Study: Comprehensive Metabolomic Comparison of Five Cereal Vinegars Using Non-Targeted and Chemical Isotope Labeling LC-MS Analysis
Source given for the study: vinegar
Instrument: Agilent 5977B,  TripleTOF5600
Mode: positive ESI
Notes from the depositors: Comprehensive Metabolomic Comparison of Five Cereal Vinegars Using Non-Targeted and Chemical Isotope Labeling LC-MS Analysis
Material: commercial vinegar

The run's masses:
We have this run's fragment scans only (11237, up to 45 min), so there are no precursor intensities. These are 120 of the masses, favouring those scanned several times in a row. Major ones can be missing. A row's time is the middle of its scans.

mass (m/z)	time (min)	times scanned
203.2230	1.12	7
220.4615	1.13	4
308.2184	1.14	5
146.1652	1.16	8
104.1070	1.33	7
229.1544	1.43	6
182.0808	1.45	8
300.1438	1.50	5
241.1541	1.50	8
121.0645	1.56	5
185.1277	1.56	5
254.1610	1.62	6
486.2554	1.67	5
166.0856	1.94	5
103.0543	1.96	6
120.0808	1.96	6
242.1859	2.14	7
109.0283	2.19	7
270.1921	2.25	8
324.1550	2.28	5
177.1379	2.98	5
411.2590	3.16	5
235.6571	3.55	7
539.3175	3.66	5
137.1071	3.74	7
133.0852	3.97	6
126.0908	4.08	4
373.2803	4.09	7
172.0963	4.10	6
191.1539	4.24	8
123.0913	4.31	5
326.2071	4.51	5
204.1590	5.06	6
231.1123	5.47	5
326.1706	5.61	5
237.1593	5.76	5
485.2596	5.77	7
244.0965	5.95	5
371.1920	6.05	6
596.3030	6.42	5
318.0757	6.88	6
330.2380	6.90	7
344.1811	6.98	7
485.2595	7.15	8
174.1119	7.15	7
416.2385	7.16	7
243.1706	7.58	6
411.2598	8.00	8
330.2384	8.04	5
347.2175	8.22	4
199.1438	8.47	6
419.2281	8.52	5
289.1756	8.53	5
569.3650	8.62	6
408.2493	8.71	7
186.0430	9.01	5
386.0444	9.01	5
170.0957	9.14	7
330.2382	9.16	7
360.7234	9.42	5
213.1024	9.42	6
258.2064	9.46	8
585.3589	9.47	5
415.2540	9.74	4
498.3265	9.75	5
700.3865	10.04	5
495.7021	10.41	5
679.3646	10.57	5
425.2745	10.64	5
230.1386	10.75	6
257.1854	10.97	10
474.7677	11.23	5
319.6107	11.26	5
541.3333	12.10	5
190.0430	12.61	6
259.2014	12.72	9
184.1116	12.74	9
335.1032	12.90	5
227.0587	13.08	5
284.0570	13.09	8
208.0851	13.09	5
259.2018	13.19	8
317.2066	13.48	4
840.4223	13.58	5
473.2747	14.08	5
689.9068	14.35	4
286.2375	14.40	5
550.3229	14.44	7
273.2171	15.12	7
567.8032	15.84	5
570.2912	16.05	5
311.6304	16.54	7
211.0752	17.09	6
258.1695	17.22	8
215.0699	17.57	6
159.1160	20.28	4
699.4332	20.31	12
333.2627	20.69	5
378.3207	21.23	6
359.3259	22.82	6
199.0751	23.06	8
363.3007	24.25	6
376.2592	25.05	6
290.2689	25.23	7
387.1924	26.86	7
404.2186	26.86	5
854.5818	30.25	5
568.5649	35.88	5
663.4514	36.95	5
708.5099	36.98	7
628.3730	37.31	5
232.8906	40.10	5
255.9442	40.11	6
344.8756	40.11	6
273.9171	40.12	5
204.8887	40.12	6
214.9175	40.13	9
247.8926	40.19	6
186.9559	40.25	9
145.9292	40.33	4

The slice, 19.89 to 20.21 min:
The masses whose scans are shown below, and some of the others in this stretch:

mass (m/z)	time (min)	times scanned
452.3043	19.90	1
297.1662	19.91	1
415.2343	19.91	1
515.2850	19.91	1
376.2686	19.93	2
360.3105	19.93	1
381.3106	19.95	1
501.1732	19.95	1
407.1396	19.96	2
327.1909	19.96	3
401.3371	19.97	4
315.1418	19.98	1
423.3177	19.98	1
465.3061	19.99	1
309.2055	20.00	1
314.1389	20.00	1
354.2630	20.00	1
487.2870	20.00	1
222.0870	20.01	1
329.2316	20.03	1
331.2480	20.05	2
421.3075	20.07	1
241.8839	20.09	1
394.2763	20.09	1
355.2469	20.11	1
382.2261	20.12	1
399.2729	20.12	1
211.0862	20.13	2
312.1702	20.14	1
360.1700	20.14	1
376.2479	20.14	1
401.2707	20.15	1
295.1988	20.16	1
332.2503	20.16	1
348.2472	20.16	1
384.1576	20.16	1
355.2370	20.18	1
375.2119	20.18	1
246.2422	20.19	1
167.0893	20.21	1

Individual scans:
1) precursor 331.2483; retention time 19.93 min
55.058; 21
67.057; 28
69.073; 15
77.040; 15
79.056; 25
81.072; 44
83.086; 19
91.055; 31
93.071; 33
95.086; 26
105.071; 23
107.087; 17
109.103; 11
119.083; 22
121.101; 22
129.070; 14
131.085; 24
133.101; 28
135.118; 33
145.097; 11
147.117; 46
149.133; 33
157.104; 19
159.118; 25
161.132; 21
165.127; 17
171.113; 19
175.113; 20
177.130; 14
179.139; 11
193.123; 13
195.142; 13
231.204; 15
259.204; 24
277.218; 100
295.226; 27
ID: Ion C18H35O5+, likely [M+H]+ of C18H34O5; structure open. (p = 0.95).
Peaks: 83.086 C6H11+; 91.055 C7H7+; 95.086 C7H11+; 105.071 C8H9+; 107.087 C8H11+; 121.101 C9H13+; 129.070 C10H9+; 131.085 C10H11+; 133.101 C10H13+; 135.118 C10H15+; 147.117 C11H15+; 149.133 C11H17+; 159.118 C12H15+; 161.132 C12H17+; 165.127 C11H17O+; 175.113 C12H15O+; 259.204 C18H27O+; 277.218 C18H29O2+ loss of 3 H2O; 295.226 C18H31O3+ loss of 2 H2O

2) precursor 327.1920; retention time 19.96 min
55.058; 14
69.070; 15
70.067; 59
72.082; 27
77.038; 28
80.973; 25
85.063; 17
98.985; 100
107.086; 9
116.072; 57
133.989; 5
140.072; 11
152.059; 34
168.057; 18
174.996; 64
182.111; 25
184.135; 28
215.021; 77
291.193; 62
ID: Ion formula C16H27N2O5+; adduct and structure open. A better scan would help confirm this.

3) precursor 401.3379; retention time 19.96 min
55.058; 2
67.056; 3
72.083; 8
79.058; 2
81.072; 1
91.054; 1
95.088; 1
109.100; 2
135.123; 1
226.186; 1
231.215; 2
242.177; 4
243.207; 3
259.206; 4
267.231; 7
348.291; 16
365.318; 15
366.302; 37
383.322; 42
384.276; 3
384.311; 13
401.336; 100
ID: Ion formula probably C22H45N2O4+. (p = 0.51).
Peaks: 109.100 C8H13+; 242.177 C13H24NO3+; 243.207 C13H27N2O2+; 267.231 C17H31O2+; 348.291 C22H38NO2+ loss of 2 H2O + NH3; 365.318 C22H41N2O2+ loss of 2 H2O; 366.302 C22H40NO3+ loss of H2O + NH3; 384.311 C22H42NO4+ loss of NH3; 401.336 precursor

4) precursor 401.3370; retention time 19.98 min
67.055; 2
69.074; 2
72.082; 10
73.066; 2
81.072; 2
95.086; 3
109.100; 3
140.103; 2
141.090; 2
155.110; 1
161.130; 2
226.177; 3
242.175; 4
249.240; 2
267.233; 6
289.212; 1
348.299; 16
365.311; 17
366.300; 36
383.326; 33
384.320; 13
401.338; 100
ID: Ion C22H45N2O4+, likely [M+H]+ of C22H44N2O4; structure open. (p = 0.90). Likely class: Fatty Acyls.
Peaks: 67.055 C5H7+; 73.066 C4H9O+; 95.086 C7H11+; 141.090 C8H13O2+; 161.130 C7H17N2O2+; 242.175 C13H24NO3+; 267.233 C17H31O2+; 366.300 C22H40NO3+ loss of H2O + NH3; 383.326 C22H43N2O3+ loss of H2O; 401.338 precursor

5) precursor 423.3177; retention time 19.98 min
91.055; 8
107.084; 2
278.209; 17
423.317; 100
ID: Appears at about the same time as scan 4, and together they fit one molecule, C22H44N2O4, as [M+H]+ there and [M+Na]+ here. So this ion is probably C22H44N2NaO4+.
Peaks: 91.055 C7H7+; 278.209 C15H29NNaO2+; 423.317 precursor

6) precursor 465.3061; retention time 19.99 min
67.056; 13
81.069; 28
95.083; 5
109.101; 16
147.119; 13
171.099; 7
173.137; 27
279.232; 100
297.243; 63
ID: Ion C23H45O9+, likely [M+H]+ of C23H44O9; structure open.

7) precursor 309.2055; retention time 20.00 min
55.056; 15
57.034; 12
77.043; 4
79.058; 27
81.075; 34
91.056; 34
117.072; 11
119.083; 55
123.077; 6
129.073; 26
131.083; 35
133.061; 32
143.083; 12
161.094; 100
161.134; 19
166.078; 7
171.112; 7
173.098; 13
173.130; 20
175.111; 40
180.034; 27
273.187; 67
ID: Ion formula probably C18H29O4+. Much of the strong signal is not assigned to this ion.

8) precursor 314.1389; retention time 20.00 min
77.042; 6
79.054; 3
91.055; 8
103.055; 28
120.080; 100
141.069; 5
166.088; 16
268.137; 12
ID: Ion C18H20NO4+, likely [M+H]+ of C18H19NO4; structure open. (p = 0.93). Likely class: Carboxylic acids and derivatives.
Candidates for C18H19NO4 [M+H]+, with the chance of each: O=C(NC(Cc1ccccc1)C(=O)O)C(O)Cc1ccccc1 (in silico): 0.13; O=C(CCc1ccc(O)cc1)NC(Cc1ccccc1)C(=O)O: 0.06; 2-[[2-(4-methoxyphenyl)acetyl]amino]-3-phenylpropanoic acid, COc1ccc(CC(=O)NC(Cc2ccccc2)C(=O)O)cc1: 0.04; other: 0.77
Peaks: 91.055 C7H7+; 103.055 C8H7+; 120.080 C8H10N+; 141.069 C11H9+

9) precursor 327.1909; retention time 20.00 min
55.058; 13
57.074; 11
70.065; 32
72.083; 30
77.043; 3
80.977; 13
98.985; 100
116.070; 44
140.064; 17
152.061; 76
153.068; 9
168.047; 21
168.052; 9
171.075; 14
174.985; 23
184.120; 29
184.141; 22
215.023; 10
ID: Ion formula C16H27N2O5+; adduct and structure open. A better scan would help confirm this.

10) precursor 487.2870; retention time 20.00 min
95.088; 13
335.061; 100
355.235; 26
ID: Comes out with scan 6, and together they fit one molecule, C23H44O9, as [M+H]+ there and [M+Na]+ here. The ion is then C23H44NaO9+.

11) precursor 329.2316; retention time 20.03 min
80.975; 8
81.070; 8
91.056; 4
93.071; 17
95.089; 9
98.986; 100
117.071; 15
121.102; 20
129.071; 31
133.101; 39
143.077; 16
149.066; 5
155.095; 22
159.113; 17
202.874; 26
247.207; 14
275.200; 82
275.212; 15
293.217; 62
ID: Ion formula probably C18H33O5+.

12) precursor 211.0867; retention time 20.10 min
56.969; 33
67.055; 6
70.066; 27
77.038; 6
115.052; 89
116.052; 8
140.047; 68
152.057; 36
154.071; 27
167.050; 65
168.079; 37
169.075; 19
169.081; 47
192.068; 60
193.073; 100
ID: Low-mass fragments fit 70.066 C4H8N+, 67.055 C5H7+. No formula scored well. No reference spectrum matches.

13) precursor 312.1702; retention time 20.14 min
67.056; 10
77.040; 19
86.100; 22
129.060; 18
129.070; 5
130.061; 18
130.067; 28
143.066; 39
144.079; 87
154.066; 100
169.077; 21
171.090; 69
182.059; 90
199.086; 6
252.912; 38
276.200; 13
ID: Ion formula C18H22N3O2+; adduct and structure open.

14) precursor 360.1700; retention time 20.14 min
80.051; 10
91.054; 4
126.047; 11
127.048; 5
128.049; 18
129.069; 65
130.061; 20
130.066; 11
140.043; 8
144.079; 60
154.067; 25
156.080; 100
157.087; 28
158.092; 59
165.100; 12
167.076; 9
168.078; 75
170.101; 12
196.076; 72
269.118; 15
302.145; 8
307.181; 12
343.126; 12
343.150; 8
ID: Ion C22H22N3O2+, likely [M+H]+ of C22H21N3O2; structure open. (p = 0.95).
Candidates for C22H21N3O2 [M+H]+, with the chance of each: Cc1ccc(N2CC(=O)N3C(Cc4c([nH]c5ccccc45)C3C)C2=O)cc1: 0.10; other: 0.90
Peaks: 91.054 C7H7+; 126.047 C10H6+•; 128.049 C9H6N+; 129.069 C10H9+; 130.061 C4H8N3O2+; 130.066 C9H8N+; 156.080 C11H10N+; 158.092 C6H12N3O2+; 196.076 C13H10NO+; 269.118 C15H15N3O2+•

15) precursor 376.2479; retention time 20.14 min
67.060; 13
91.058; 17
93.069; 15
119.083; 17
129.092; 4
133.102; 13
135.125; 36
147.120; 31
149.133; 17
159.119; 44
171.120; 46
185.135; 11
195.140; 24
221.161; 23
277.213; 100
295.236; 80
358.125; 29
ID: Ion formula probably C22H34NO4+. Much of the strong signal is not assigned to this ion.

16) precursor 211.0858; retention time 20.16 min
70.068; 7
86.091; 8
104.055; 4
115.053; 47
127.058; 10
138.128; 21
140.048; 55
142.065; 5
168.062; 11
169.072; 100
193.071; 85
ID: Low-mass fragments fit 142.065 C10H8N+. No formula scored well. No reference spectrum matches.

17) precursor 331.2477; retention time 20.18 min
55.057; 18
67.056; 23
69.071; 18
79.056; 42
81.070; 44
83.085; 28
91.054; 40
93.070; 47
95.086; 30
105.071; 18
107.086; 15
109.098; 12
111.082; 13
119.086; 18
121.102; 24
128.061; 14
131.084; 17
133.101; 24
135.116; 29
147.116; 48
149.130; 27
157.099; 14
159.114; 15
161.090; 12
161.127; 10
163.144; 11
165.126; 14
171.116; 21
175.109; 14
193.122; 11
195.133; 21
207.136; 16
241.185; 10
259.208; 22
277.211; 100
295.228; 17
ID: Ion formula probably C18H35O5+. A better scan would help confirm this.

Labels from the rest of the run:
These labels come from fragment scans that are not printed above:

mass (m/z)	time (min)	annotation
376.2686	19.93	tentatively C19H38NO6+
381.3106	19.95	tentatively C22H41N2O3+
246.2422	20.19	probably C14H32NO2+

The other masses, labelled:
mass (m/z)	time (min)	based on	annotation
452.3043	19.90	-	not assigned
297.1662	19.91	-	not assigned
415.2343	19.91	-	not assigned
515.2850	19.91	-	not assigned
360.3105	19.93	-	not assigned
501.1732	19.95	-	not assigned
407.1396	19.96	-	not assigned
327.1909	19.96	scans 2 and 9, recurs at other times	probably C16H27N2O5+ (perhaps background, or a peak's tail)
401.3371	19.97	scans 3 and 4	probably C22H44N2O4 [M+H]+
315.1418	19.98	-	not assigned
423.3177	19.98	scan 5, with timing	probably [M+Na]+ of the molecule that gives 401.3371 (C22H44N2O4)
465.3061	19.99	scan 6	probably C23H44O9 [M+H]+
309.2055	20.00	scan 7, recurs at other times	tentatively C18H29O4+ (the spectrum may be mixed) (perhaps background, or a peak's tail)
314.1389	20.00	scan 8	probably C18H19NO4 [M+H]+
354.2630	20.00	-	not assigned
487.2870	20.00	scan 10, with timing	probably [M+Na]+ of the molecule that gives 465.3061 (C23H44O9)
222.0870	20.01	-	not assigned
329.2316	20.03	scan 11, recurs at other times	tentatively C18H33O5+ (perhaps background, or a peak's tail)
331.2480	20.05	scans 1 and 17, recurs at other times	probably C18H34O5 [M+H]+ (perhaps background, or a peak's tail)
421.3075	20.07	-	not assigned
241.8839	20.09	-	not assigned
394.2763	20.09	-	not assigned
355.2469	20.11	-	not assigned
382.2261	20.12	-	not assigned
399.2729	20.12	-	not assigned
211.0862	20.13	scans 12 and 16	not assigned
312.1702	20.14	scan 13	probably C18H22N3O2+
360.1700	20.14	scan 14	probably C22H21N3O2 [M+H]+
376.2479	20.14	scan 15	tentatively C22H34NO4+ (the spectrum may be mixed)
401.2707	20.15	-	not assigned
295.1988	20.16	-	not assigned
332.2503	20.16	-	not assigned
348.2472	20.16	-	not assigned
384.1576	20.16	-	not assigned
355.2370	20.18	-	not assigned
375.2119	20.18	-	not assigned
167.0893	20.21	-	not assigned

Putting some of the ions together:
- At 19.97 min, 2 masses probably come from one molecule, C22H44N2O4: 401.3371 [M+H]+ and 423.3177 [M+Na]+.
- At 19.99 min, 2 masses probably come from one molecule, C23H44O9: 465.3061 [M+H]+ and 487.2870 [M+Na]+.